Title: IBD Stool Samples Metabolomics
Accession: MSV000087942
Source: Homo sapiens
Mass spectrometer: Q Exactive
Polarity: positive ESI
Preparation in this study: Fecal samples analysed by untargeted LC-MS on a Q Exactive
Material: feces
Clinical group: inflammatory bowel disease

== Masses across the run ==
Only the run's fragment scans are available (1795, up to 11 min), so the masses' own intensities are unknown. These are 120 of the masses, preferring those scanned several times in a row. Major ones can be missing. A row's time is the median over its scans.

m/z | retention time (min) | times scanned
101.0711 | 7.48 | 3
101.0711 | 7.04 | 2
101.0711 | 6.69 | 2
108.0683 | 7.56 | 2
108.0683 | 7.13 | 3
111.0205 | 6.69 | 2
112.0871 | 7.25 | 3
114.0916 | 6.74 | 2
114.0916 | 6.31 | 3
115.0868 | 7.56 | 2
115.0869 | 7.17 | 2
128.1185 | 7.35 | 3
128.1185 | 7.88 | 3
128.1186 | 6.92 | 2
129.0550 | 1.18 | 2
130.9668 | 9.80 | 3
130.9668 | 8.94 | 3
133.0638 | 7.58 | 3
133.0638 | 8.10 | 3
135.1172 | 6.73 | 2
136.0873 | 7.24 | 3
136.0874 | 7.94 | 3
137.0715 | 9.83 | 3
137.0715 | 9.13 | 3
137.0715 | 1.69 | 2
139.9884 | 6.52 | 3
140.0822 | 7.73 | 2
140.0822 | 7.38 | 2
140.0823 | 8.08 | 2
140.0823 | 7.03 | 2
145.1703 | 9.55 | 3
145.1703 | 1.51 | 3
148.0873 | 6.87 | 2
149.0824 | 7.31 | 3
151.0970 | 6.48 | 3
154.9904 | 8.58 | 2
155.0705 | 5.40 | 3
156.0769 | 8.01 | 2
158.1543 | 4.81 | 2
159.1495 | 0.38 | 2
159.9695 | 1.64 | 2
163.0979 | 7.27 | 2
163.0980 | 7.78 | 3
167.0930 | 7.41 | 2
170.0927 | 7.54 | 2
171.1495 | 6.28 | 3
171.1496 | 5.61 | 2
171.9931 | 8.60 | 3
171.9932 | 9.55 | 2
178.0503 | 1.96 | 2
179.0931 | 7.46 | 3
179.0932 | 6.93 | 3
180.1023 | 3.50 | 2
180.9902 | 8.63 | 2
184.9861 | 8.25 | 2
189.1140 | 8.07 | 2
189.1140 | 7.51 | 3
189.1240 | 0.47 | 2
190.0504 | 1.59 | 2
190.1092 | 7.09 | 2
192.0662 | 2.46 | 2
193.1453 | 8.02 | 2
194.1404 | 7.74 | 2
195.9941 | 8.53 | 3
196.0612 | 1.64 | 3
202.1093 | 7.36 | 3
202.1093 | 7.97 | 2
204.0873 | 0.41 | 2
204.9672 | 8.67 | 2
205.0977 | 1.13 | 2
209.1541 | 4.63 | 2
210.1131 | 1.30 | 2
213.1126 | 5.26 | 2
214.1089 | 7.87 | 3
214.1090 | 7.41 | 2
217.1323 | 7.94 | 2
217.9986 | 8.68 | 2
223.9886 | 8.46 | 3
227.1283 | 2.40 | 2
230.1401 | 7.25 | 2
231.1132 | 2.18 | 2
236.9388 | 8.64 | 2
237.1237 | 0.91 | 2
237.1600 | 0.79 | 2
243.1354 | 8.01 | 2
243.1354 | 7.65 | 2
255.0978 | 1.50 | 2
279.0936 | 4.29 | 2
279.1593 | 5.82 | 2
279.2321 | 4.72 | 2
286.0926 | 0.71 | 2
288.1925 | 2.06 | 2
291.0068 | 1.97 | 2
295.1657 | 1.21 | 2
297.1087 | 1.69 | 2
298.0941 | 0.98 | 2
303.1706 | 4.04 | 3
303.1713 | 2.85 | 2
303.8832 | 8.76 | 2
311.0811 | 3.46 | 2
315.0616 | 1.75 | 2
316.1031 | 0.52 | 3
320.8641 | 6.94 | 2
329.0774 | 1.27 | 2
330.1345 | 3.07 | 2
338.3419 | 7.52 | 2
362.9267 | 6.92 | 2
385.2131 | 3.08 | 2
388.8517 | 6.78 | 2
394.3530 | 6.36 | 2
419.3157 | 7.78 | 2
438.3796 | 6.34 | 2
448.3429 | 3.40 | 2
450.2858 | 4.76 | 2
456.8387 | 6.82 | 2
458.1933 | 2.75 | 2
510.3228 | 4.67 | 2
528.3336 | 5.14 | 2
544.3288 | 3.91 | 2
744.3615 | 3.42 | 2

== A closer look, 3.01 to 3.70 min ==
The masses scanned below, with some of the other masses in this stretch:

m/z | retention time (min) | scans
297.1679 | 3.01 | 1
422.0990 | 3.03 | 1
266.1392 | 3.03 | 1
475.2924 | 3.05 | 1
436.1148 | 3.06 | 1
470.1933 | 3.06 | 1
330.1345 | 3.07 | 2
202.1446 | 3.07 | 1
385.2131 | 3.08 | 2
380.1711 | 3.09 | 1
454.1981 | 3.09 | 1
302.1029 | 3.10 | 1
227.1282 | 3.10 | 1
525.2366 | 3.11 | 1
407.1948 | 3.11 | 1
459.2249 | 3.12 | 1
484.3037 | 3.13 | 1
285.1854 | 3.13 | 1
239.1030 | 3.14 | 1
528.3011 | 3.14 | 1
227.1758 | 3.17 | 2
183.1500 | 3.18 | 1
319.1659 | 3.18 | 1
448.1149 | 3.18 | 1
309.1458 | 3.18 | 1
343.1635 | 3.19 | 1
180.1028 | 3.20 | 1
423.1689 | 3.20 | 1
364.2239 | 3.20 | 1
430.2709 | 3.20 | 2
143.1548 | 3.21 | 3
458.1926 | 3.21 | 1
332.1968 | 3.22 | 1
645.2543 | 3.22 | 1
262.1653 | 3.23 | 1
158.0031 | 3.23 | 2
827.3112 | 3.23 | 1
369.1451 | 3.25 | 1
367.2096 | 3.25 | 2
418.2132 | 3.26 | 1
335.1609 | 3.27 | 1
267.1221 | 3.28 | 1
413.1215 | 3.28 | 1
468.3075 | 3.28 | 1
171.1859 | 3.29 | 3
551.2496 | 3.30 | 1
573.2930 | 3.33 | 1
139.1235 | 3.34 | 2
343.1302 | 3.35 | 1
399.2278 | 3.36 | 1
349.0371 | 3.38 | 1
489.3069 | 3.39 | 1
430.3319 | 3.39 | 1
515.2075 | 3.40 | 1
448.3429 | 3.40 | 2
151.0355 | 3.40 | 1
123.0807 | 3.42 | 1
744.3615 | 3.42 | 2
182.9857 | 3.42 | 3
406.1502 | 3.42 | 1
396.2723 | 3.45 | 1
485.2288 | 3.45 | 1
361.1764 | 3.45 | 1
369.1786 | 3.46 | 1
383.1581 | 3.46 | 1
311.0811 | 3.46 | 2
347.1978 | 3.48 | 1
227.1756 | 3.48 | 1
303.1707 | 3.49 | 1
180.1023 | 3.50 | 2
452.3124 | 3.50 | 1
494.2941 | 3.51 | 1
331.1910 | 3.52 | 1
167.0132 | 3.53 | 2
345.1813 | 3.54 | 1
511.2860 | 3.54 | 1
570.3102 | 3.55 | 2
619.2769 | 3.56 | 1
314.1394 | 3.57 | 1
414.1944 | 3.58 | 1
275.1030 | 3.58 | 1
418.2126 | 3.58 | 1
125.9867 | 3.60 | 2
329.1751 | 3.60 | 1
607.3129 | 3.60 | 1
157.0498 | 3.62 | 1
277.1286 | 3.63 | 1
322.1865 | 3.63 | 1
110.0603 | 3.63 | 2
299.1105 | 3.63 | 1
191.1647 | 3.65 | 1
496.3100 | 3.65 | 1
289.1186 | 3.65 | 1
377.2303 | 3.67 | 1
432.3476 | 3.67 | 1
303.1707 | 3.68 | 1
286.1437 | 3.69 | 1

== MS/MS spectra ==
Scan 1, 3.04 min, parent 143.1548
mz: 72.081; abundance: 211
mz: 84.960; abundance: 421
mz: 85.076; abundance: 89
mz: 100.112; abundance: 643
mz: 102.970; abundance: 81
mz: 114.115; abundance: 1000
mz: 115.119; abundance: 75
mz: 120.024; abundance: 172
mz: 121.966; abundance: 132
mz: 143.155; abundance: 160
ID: C8H19N2+; most likely C8H18N2 as [M+H]+. No structure assigned. (p = 0.74).
Peak formulas, by exact mass:
72.081 = C4H10N+ loss of C4H9N
85.076 = C4H9N2+ loss of C4H10
100.112 = C6H14N+ loss of C2H5N
143.155 = precursor

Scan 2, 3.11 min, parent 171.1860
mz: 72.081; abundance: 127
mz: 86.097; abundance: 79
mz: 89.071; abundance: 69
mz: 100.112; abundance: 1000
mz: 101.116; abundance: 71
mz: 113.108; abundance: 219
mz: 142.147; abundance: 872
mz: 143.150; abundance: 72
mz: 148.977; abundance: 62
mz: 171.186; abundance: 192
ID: C10H23N2+; most likely C10H22N2 as [M+H]+. No structure assigned. (p = 0.89).
Possible structures for C10H22N2 [M+H]+ (probability):
17% N,N,N',N'-tetraethylethene-1,2-diamine, CCN(C=CN(CC)CC)CC
83% not listed
Peak formulas, by exact mass:
72.081 = C4H10N+ loss of C6H13N
86.097 = C5H12N+ loss of C5H11N
100.112 = C6H14N+ loss of C4H9N
113.108 = C6H13N2+ loss of C4H10
171.186 = precursor

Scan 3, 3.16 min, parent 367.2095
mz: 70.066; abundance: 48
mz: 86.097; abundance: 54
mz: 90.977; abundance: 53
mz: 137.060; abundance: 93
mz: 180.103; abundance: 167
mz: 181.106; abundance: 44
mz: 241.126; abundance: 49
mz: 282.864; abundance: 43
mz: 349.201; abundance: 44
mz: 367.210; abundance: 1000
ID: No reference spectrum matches. No formula scored well. Low-mass fragments fit 137.060 C8H9O2+, 86.097 C5H12N+, 70.066 C4H8N+. Often a marker: 86.097 (leucine or isoleucine immonium), 70.066 (proline immonium); isomers are possible.

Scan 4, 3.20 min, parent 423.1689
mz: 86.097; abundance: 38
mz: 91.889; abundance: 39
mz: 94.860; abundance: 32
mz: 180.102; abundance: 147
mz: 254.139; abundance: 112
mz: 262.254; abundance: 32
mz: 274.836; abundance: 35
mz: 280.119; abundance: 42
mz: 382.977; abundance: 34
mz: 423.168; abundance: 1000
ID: C22H28KN2O4+; most likely C22H28N2O4 as [M+K]+. No structure assigned. This ion alone may not settle the call. (p = 0.86).
Peak formulas, by exact mass:
86.097 = C5H12N+
180.102 = C10H14NO2+
254.139 = C13H20NO4+ loss of C9H8KN
423.168 = precursor

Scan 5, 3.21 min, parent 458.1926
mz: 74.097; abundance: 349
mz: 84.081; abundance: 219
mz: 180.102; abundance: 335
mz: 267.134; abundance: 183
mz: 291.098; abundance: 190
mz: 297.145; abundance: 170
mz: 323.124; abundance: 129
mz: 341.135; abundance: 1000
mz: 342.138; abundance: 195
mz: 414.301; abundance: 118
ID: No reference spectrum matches. Ranked ion formulas (unconfirmed): C23H28N3O7+ 0.79. The first would be C23H27N3O7 as [M+H]+. If C23H28N3O7+: fragment formulas: 341.135 C15H21N2O7+, 323.124 C15H19N2O6+, 297.145 C14H21N2O5+, 291.098 C14H15N2O5+, 267.134 C13H19N2O4+, 180.102 C10H14NO2+, 84.081 C5H10N+, 74.097 C4H12N+.

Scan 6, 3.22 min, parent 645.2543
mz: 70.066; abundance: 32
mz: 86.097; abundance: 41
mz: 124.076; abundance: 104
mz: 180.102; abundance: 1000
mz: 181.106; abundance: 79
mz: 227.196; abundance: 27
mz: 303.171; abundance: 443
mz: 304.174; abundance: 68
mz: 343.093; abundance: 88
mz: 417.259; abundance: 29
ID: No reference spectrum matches. Ranked ion formulas (unconfirmed): C27H42N4O12P+ 0.21. Low-mass fragments fit 124.076 C7H10NO+.

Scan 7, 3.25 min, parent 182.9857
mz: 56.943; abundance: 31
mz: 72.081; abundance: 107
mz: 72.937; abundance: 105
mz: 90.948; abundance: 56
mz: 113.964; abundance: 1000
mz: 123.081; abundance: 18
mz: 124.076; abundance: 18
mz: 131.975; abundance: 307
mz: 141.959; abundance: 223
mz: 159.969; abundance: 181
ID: Reads as inorganic or metal-containing ion. (p = 0.80)

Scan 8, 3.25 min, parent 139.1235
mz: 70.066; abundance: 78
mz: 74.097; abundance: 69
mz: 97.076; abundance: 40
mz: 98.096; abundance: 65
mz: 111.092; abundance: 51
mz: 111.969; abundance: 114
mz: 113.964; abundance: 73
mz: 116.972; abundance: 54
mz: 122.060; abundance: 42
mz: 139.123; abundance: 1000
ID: Ion formula probably C8H15N2+. This scan alone may not settle the call.

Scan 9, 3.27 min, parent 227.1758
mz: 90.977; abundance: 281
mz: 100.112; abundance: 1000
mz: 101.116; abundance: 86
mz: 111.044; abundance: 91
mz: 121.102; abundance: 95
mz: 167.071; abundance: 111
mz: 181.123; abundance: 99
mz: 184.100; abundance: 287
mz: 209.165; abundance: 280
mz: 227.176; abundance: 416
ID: Ion formula probably C12H23N2O2+. (p = 0.86).
Peak formulas, by exact mass:
100.112 = C6H14N+ loss of C6H9NO2
111.044 = C6H7O2+ loss of C6H16N2
121.102 = C9H13+ loss of C3H10N2O2
181.123 = C11H17O2+ loss of CH6N2
209.165 = C12H21N2O+ loss of H2O
227.176 = precursor

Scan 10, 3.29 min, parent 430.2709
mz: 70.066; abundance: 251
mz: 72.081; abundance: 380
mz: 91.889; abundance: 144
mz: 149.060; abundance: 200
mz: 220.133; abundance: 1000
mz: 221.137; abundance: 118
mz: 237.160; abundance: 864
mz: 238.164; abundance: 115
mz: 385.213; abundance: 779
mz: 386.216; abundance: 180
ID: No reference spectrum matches. Ranked ion formulas (unconfirmed): C24H36N3O4+ 0.51. The first would be C24H35N3O4 as [M+H]+. If C24H36N3O4+: peaks explained: 385.213 C22H29N2O4+, 237.160 C13H21N2O2+, 220.133 C13H18NO2+, 149.060 C9H9O2+, 72.081 C4H10N+, 70.066 C4H8N+. Precursor loses C2H7N to 385.213.

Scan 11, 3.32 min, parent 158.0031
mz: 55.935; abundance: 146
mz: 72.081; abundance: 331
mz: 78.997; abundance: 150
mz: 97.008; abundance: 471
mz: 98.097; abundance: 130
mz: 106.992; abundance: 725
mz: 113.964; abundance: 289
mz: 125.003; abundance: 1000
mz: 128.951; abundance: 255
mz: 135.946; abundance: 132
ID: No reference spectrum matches. No formula scored well.

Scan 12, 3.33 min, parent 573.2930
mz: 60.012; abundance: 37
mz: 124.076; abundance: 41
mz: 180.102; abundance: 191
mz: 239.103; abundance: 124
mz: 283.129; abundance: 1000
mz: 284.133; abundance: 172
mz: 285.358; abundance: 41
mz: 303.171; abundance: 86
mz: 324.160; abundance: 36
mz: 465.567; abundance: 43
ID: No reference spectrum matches. Ranked ion formulas (unconfirmed): C29H41N4O8+ 0.10.

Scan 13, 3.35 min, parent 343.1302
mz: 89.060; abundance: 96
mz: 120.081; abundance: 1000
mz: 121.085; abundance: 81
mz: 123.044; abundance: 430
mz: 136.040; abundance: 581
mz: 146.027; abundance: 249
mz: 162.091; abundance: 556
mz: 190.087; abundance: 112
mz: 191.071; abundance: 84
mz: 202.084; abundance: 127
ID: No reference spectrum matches. Ranked ion formulas (unconfirmed): C13H24N2NaO5S+ 0.10. Low-mass fragments fit 123.044 C7H7O2+, 120.081 C8H10N+, 89.060 C4H9O2+. Often a marker: 120.081 (phenylalanine immonium); isomers are possible.

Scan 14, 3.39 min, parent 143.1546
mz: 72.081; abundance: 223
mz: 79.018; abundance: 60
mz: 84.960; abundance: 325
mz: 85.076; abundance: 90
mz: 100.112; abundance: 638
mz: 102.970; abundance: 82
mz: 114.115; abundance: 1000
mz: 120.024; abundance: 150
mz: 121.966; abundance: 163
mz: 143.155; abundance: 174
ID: C8H19N2+; most likely C8H18N2 as [M+H]+. No structure assigned. (p = 0.74).
Peak formulas, by exact mass:
72.081 = C4H10N+ loss of C4H9N
85.076 = C4H9N2+ loss of C4H10
100.112 = C6H14N+ loss of C2H5N
143.155 = precursor

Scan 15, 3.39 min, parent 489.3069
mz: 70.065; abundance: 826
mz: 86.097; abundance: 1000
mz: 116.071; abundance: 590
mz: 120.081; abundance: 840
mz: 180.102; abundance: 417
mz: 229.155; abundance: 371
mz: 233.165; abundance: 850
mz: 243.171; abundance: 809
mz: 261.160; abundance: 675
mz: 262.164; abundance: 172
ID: C26H41N4O5+; most likely C26H40N4O5 as [M+H]+. No structure assigned. (p = 0.98).
Peak formulas, by exact mass:
70.065 = C4H8N+
86.097 = C5H12N+
116.071 = C5H10NO2+
120.081 = C8H10N+
180.102 = C10H14NO2+
229.155 = C11H21N2O3+
233.165 = C14H21N2O+
243.171 = C12H23N2O3+
261.160 = C15H21N2O2+

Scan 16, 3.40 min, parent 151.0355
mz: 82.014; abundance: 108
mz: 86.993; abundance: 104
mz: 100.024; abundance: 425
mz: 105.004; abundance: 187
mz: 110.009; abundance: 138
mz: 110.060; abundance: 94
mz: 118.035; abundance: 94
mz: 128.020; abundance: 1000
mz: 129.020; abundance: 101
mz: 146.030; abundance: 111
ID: Likely magnesium adduct ion: MgC5H7N2O2+. (p = 0.79)

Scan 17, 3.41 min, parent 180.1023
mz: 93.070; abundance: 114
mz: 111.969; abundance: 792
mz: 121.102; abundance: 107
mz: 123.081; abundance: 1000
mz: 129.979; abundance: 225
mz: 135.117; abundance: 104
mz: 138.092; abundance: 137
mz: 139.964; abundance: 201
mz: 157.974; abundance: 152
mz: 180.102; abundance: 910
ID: Composition C10H14NO2+; not identified further.

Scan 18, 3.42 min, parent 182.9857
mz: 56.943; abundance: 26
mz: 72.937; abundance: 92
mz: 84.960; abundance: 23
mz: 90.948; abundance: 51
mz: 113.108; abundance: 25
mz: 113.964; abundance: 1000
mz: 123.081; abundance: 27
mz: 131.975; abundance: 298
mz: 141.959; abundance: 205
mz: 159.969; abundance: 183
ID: Reads as inorganic or metal-containing ion. (p = 0.80)

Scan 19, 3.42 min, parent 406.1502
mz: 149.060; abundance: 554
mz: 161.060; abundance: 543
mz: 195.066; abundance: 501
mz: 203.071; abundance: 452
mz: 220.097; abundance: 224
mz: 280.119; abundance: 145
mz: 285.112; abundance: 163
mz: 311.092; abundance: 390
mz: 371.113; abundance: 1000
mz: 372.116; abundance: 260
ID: Composition C20H24NO8+; not identified further. (p = 0.99).
Peak formulas, by exact mass:
149.060 = C9H9O2+
161.060 = C10H9O2+
195.066 = C10H11O4+
203.071 = C12H11O3+
220.097 = C12H14NO3+ loss of C8H10O5
280.119 = C14H18NO5+ loss of C6H6O3
285.112 = C17H17O4+ loss of C3H7NO4
311.092 = C18H15O5+
371.113 = C20H19O7+ loss of H2O + NH3

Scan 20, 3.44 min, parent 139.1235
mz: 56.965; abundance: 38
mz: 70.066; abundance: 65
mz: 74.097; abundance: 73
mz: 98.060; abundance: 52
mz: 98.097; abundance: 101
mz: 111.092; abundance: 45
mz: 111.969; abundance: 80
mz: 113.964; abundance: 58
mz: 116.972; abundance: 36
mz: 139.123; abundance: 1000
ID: Ion formula probably C8H15N2+. The call may need more than this one scan.

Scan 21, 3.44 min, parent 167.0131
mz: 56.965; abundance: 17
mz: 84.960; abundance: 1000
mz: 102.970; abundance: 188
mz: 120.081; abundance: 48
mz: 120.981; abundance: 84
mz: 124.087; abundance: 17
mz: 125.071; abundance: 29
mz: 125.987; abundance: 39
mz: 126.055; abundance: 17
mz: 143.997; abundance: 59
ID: Reads as inorganic or metal-containing ion. (p = 0.80)

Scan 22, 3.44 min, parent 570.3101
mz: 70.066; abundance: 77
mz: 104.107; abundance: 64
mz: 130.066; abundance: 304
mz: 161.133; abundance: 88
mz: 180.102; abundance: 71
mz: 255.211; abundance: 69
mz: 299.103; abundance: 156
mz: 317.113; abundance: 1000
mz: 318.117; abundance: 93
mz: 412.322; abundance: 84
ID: Ion formula probably C29H48NO8S+. (p = 0.70).
Peak formulas, by exact mass:
70.066 = C4H8N+
104.107 = C5H14NO+
130.066 = C9H8N+
161.133 = C12H17+
180.102 = C10H14NO2+
255.211 = C19H27+
412.322 = C27H42NO2+ loss of C2H6O6S

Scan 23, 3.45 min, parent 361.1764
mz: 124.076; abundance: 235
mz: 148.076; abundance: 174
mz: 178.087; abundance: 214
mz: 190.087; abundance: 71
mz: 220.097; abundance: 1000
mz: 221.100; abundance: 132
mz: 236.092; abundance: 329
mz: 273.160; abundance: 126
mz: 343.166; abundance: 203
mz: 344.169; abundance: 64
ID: C19H25N2O5+; most likely C19H24N2O5 as [M+H]+. No structure assigned. (p = 0.73).
Peak formulas, by exact mass:
124.076 = C7H10NO+
148.076 = C9H10NO+
178.087 = C10H12NO2+ loss of C9H13NO3
190.087 = C11H12NO2+ loss of C8H13NO3
220.097 = C12H14NO3+ loss of C7H11NO2
236.092 = C12H14NO4+ loss of C7H11NO
273.160 = C16H21N2O2+ loss of C3H4O3
343.166 = C19H23N2O4+ loss of H2O

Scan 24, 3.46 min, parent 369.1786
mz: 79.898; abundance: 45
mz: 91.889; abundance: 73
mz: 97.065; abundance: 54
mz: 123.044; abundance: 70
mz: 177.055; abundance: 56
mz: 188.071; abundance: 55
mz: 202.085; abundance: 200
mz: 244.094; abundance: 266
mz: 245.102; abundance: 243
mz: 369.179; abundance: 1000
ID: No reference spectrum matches. No formula scored well. Low-mass fragments fit 123.044 C7H7O2+, 97.065 C6H9O+.

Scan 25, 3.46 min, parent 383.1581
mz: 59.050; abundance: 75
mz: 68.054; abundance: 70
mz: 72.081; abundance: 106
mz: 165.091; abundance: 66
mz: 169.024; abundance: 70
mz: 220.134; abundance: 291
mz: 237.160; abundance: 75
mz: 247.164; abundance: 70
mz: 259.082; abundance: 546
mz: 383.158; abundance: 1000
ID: Elutes with scan 23, and the two masses fit one molecule, C19H24N2O5, as [M+H]+ there and [M+Na]+ here. The ion is then C19H24N2NaO5+.
Peak formulas, by exact mass:
59.050 = C3H7O+
72.081 = C4H10N+
165.091 = C10H13O2+
169.024 = C6H5N2O4+
220.134 = C13H18NO2+ loss of C6H6NNaO3
237.160 = C13H21N2O2+ loss of C6H3NaO3
259.082 = C12H14NNaO4+•
383.158 = precursor

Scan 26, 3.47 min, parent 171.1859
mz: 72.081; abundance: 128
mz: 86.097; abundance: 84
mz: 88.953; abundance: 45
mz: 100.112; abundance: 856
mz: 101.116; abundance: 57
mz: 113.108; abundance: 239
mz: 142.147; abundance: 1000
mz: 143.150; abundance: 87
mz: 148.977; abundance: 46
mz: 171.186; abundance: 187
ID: C10H23N2+; most likely C10H22N2 as [M+H]+. No structure assigned. (p = 0.89).
Possible structures for C10H22N2 [M+H]+ (probability):
17% N,N,N',N'-tetraethylethene-1,2-diamine, CCN(C=CN(CC)CC)CC
83% not listed
Peak formulas, by exact mass:
72.081 = C4H10N+ loss of C6H13N
86.097 = C5H12N+ loss of C5H11N
100.112 = C6H14N+ loss of C4H9N
113.108 = C6H13N2+ loss of C4H10
171.186 = precursor

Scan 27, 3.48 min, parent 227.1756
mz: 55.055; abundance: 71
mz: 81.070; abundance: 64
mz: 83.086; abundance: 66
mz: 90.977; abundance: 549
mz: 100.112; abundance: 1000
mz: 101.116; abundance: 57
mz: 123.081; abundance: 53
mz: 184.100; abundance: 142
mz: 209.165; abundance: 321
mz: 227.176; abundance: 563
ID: C12H23N2O2+; most likely C12H22N2O2 as [M+H]+. No structure assigned. (p = 0.80).
Possible structures for C12H22N2O2 [M+H]+ (probability):
58% 1,8-diazacyclotetradecane-2,7-dione, O=C1CCCCC(=O)NCCCCCCN1
42% not listed
Peak formulas, by exact mass:
55.055 = C4H7+ loss of C8H16N2O2
81.070 = C6H9+ loss of C6H14N2O2
83.086 = C6H11+ loss of C6H12N2O2
100.112 = C6H14N+ loss of C6H9NO2
123.081 = C8H11O+ loss of C4H12N2O
209.165 = C12H21N2O+ loss of H2O
227.176 = precursor

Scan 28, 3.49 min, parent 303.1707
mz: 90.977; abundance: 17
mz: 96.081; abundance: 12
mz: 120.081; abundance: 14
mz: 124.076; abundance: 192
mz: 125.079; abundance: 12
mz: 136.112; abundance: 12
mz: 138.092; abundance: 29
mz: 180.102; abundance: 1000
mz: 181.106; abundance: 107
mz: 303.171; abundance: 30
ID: Ion formula probably C17H23N2O3+. (p = 0.53).
Peak formulas, by exact mass:
124.076 = C7H10NO+ loss of C10H13NO2
180.102 = C10H14NO2+ loss of C7H9NO
303.171 = precursor

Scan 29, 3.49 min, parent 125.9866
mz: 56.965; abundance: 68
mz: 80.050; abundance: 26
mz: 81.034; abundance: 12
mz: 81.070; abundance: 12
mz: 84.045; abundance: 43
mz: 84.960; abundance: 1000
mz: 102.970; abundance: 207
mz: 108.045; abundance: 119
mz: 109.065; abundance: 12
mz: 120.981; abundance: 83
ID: Likely calcium adduct ion: CaC3H4NO2+. (p = 0.65)

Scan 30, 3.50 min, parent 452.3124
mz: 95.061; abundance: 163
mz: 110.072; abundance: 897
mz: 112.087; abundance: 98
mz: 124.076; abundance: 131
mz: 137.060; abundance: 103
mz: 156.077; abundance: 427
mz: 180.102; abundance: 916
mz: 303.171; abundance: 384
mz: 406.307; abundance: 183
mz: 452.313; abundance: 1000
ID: C24H42N3O5+; most likely C24H41N3O5 as [M+H]+. No structure assigned. (p = 0.79).
Possible structures for C24H41N3O5 [M+H]+ (probability):
12% O=C(O)CCCCCCCCCCCCCCCCC(=O)NC(Cc1cnc[nH]1)C(=O)O (in silico)
7% O=C(CCCCCCCC1OC1CCCCCCCCO)NC(Cc1cnc[nH]1)C(=O)O (in silico)
81% not listed
Peak formulas, by exact mass:
95.061 = C5H7N2+
110.072 = C5H8N3+
112.087 = C5H10N3+
124.076 = C7H10NO+
137.060 = C8H9O2+
156.077 = C6H10N3O2+
180.102 = C10H14NO2+
406.307 = C23H40N3O3+ loss of CH2O2
452.313 = precursor

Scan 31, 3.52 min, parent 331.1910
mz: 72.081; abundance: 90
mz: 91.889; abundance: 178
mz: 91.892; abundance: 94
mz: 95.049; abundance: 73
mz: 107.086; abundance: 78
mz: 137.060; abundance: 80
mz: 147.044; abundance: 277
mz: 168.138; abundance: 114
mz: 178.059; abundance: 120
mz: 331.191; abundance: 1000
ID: Composition C20H27O4+; not identified further. (p = 0.93).
Peak formulas, by exact mass:
95.049 = C6H7O+
107.086 = C8H11+
137.060 = C8H9O2+ loss of C12H18O2
147.044 = C9H7O2+ loss of C11H20O2
331.191 = precursor

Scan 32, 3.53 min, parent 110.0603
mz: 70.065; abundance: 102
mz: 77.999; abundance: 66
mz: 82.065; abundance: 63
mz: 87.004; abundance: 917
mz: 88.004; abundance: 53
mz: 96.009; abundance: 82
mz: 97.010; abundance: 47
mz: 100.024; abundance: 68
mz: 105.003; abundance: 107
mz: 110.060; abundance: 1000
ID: Ion formula probably C6H8NO+. May be an in-source fragment.

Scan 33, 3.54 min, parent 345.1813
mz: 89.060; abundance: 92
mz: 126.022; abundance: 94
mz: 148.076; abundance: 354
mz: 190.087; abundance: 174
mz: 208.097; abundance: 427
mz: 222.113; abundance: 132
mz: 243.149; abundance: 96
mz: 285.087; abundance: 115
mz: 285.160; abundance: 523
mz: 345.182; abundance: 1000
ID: C19H25N2O4+; most likely C19H24N2O4 as [M+H]+. No structure assigned. (p = 0.82).
Peak formulas, by exact mass:
148.076 = C9H10NO+ loss of C10H15NO3
190.087 = C11H12NO2+ loss of C8H13NO2
208.097 = C11H14NO3+ loss of C8H11NO
222.113 = C12H16NO3+ loss of C7H9NO
243.149 = C15H19N2O+ loss of C4H6O3
285.160 = C17H21N2O2+ loss of C2H4O2
345.182 = precursor

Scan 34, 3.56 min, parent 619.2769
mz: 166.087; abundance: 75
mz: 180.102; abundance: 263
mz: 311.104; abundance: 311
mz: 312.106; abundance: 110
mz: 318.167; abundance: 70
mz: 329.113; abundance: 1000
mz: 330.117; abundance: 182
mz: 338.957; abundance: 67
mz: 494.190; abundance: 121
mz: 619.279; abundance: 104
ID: C33H39N4O8+; most likely C33H38N4O8 as [M+H]+. No structure assigned. (p = 0.89). Class: Tetrapyrroles and derivatives.
Peak formulas, by exact mass:
166.087 = C9H12NO2+
180.102 = C10H14NO2+
311.104 = C17H15N2O4+
318.167 = C13H24N3O6+
329.113 = C17H17N2O5+
619.279 = precursor

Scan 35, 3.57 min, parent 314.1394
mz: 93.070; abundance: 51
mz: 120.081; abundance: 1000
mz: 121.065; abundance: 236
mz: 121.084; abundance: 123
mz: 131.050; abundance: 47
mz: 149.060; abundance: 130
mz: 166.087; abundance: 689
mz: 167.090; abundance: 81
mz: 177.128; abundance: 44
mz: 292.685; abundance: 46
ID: Composition C18H20NO4+; not identified further. (p = 1.00). Class: Carboxylic acids and derivatives.
Peak formulas, by exact mass:
93.070 = C7H9+
120.081 = C8H10N+ loss of C10H10O4
121.065 = C8H9O+ loss of C10H11NO3
131.050 = C9H7O+ loss of C9H13NO3
149.060 = C9H9O2+ loss of C9H11NO2
166.087 = C9H12NO2+ loss of C9H8O2
177.128 = C12H17O+ loss of C6H3NO3

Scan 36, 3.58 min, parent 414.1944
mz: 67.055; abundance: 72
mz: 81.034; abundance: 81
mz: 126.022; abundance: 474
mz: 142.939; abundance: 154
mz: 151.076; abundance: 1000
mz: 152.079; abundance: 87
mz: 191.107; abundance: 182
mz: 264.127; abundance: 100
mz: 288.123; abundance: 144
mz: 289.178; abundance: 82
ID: C20H32NO6S+; most likely C20H31NO6S as [M+H]+. No structure assigned. (p = 0.92).
Possible structures for C20H31NO6S [M+H]+ (probability):
23% Cc1c(O)cc2c(c1C)OC(C)(CCCC(C)C(=O)NCCS(=O)(=O)O)CC2 (in silico)
77% not listed
Peak formulas, by exact mass:
67.055 = C5H7+
81.034 = C5H5O+
126.022 = C2H8NO3S+
151.076 = C9H11O2+
191.107 = C12H15O2+
264.127 = C11H22NO4S+ loss of C9H10O2

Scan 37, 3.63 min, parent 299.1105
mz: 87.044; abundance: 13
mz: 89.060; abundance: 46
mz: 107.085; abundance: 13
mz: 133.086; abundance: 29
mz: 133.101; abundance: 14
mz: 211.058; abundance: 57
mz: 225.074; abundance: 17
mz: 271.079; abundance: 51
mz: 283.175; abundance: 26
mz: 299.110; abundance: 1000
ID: Tentatively Triethyl citrate, CCOC(=O)CC(O)(CC(=O)OCC)C(=O)OCC (C12H20O7, [M+Na]+). (p = 0.56).
Possible structures for C12H20O7 [M+Na]+ (probability):
56% Triethyl citrate, CCOC(=O)CC(O)(CC(=O)OCC)C(=O)OCC
44% not listed
Peak formulas, by exact mass:
87.044 = C4H7O2+
89.060 = C4H9O2+
107.085 = C8H11+ loss of C4H9NaO7
133.086 = C6H13O3+ loss of C6H7NaO4
133.101 = C10H13+
211.058 = C8H12NaO5+ loss of C4H8O2
225.074 = C9H14NaO5+ loss of C3H6O2
271.079 = C10H16NaO7+ loss of C2H4
299.110 = precursor

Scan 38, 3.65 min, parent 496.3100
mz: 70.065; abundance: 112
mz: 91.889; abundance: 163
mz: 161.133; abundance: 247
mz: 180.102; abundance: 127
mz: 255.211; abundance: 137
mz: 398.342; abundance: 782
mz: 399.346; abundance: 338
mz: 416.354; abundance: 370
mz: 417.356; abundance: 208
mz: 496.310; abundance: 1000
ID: C27H46NO5S+; most likely C27H45NO5S as [M+H]+. No structure assigned. (p = 0.94). Class: Steroids and steroid derivatives.
Possible structures for C27H45NO5S [M+H]+ (probability):
19% CC1CCC2(NC1)OC1CC3C4CCC5CC(OS(=O)(=O)O)CCC5(C)C4CCC3(C)C1C2C (in silico)
81% not listed
Peak formulas, by exact mass:
70.065 = C4H8N+
161.133 = C12H17+
180.102 = C10H14NO2+
255.211 = C19H27+
398.342 = C27H44NO+ loss of H2O4S
416.354 = C27H46NO2+ loss of SO3
496.310 = precursor

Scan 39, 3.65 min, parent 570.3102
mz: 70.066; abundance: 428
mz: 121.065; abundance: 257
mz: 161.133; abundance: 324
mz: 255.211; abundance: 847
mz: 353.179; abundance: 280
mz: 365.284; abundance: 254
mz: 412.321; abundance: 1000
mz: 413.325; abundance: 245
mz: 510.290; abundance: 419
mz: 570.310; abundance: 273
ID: C29H48NO8S+; most likely C29H47NO8S as [M+H]+. No structure assigned. (p = 0.94). Class: Steroids and steroid derivatives.
Peak formulas, by exact mass:
70.066 = C4H8N+
121.065 = C8H9O+
161.133 = C12H17+
255.211 = C19H27+
353.179 = C19H29O4S+
365.284 = C26H37O+
412.321 = C27H42NO2+ loss of C2H6O6S
510.290 = C27H44NO6S+ loss of C2H4O2
570.310 = precursor

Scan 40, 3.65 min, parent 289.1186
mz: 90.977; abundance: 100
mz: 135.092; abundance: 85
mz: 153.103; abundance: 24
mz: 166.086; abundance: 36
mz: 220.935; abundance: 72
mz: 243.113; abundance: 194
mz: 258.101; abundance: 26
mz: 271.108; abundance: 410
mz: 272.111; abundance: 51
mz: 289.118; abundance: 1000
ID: C15H17N2O4+; most likely C15H16N2O4 as [M+H]+. No structure assigned. (p = 0.95).
Peak formulas, by exact mass:
135.092 = C8H11N2+ loss of C7H6O4
153.103 = C8H13N2O+ loss of C7H4O3
166.086 = C9H12NO2+ loss of C6H5NO2
243.113 = C14H15N2O2+ loss of CH2O2
271.108 = C15H15N2O3+ loss of H2O
289.118 = precursor

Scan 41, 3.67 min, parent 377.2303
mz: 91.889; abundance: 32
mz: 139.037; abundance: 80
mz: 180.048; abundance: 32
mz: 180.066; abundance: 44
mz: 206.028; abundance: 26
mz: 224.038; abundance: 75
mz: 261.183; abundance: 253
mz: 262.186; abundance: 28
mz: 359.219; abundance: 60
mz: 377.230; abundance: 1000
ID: Composition C20H34NaO5+; not identified further. (p = 0.92).
Possible structures for C20H34O5 [M+Na]+ (probability):
13% dinoprost, CCCCCC(O)C=CC1C(O)CC(O)C1CC=CCCCC(=O)O
6% 6-beta-Prostaglandin I1, CCCCCC(O)C=CC1C(O)CC2OC(CCCCC(=O)O)CC21
4% PGD1, CCCCCC(O)C=CC1C(=O)CC(O)C1CCCCCCC(=O)O
77% not listed
Peak formulas, by exact mass:
139.037 = C5H8NaO3+
261.183 = C15H26NaO2+ loss of C5H8O3
359.219 = C20H32NaO4+ loss of H2O
377.230 = precursor

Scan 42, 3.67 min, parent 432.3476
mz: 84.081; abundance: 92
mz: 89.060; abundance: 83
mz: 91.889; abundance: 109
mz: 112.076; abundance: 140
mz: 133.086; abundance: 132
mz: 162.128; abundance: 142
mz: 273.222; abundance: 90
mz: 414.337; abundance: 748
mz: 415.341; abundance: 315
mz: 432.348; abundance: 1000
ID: Composition C27H46NO3+; not identified further. (p = 0.97).
Peak formulas, by exact mass:
84.081 = C5H10N+
112.076 = C6H10NO+
162.128 = C11H16N+
273.222 = C19H29O+ loss of C8H17NO2
414.337 = C27H44NO2+ loss of H2O
432.348 = precursor

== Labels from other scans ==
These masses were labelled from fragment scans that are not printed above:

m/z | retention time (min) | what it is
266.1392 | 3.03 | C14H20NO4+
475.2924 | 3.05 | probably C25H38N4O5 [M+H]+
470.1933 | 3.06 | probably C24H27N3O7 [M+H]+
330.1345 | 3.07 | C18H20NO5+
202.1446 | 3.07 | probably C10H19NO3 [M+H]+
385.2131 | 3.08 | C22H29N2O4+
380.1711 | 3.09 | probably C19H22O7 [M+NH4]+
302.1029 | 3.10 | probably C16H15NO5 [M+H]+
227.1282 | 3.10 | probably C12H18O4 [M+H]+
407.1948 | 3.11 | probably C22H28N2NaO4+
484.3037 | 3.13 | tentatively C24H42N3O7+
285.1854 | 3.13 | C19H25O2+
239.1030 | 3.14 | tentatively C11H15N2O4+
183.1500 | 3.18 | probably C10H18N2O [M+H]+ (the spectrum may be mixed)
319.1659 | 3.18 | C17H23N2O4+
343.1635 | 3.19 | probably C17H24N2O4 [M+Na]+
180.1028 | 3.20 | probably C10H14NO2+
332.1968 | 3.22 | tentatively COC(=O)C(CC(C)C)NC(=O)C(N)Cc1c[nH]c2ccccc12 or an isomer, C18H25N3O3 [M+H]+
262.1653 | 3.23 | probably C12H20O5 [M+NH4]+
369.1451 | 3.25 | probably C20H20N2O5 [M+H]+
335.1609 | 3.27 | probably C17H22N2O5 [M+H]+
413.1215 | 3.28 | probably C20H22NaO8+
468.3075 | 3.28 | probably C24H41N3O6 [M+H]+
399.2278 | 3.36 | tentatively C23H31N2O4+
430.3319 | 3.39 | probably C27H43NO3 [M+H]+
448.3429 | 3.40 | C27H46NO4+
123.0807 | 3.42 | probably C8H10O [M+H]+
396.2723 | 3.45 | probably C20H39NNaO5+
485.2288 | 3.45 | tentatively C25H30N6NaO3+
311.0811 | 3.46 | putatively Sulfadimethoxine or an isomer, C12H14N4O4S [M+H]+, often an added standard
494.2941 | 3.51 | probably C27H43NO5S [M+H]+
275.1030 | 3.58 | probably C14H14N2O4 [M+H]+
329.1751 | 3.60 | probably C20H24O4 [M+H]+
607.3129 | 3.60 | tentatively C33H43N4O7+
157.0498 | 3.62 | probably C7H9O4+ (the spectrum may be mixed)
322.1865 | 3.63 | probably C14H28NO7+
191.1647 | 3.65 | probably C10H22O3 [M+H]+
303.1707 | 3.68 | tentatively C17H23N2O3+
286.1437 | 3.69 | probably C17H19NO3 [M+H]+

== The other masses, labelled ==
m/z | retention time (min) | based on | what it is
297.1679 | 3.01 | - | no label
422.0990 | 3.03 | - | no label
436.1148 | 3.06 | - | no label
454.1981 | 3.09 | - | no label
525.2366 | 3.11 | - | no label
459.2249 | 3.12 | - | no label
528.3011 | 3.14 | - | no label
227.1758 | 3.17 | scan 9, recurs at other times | tentatively C12H23N2O2+ (perhaps background, or a peak's tail)
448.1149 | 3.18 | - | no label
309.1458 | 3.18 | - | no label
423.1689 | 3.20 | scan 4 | probably C22H28N2O4 [M+K]+
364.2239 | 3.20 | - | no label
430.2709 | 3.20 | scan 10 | no label
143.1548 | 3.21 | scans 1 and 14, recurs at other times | probably C8H18N2 [M+H]+ (perhaps background, or a peak's tail)
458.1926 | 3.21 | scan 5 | no label
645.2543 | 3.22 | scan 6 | no label
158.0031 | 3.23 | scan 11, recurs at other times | no label (perhaps background, or a peak's tail)
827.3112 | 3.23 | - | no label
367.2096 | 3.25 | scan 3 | no label
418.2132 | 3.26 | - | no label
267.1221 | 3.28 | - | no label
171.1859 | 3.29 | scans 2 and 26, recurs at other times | probably C10H22N2 [M+H]+ (perhaps background, or a peak's tail)
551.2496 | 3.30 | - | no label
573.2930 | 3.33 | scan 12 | no label
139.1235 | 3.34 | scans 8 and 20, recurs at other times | tentatively C8H15N2+ (perhaps background, or a peak's tail)
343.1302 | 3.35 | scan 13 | no label
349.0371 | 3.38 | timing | probably [M+K]+ of the molecule that gives 311.0811 (putatively Sulfadimethoxine or an isomer), often an added standard
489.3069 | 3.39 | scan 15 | probably C26H40N4O5 [M+H]+
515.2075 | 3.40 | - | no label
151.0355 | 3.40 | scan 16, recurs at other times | probably a magnesium adduct ion (perhaps background, or a peak's tail)
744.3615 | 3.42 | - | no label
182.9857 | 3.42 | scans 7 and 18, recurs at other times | probably an inorganic or metal-containing ion (perhaps background, or a peak's tail)
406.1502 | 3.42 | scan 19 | C20H24NO8+
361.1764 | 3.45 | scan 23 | probably C19H24N2O5 [M+H]+
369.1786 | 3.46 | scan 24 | no label
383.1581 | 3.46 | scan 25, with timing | probably [M+Na]+ of the molecule that gives 361.1764 (C19H24N2O5)
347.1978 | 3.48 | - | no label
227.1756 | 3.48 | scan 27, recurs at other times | probably C12H22N2O2 [M+H]+ (perhaps background, or a peak's tail)
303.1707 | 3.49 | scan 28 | tentatively C17H23N2O3+
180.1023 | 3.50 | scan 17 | probably C10H14NO2+
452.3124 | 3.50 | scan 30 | probably C24H41N3O5 [M+H]+
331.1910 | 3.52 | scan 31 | C20H27O4+
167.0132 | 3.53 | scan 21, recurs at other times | probably an inorganic or metal-containing ion (perhaps background, or a peak's tail)
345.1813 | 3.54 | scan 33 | probably C19H24N2O4 [M+H]+
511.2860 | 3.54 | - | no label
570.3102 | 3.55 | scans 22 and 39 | probably C29H47NO8S [M+H]+
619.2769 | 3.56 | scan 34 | probably C33H38N4O8 [M+H]+
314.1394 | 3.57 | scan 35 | C18H20NO4+
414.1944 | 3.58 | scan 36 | probably C20H31NO6S [M+H]+
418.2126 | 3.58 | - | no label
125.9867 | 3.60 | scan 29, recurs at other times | probably a calcium adduct ion (perhaps background, or a peak's tail)
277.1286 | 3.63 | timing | probably [M+H]+ of the molecule that gives 299.1105 (tentatively Triethyl citrate), usually a lab contaminant
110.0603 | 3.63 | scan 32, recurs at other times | tentatively C6H8NO+ (perhaps background, or a peak's tail)
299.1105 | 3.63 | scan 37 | tentatively Triethyl citrate, C12H20O7 [M+Na]+, usually a lab contaminant
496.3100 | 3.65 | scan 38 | probably C27H45NO5S [M+H]+
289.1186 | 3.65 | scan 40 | probably C15H16N2O4 [M+H]+
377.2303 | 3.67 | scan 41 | C20H34NaO5+
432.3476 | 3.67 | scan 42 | C27H46NO3+

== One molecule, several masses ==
- At 3.45 min, 2 masses probably come from one molecule, C19H24N2O5: 361.1764 [M+H]+ and 383.1581 [M+Na]+.
- At 3.46 min, 2 masses probably come from one molecule, putatively Sulfadimethoxine or an isomer (C12H14N4O4S), often an added standard: 311.0811 [M+H]+ and 349.0371 [M+K]+.
- At 3.63 min, 2 masses probably come from one molecule, tentatively Triethyl citrate (C12H20O7), usually a lab contaminant: 299.1105 [M+Na]+ and 277.1286 [M+H]+.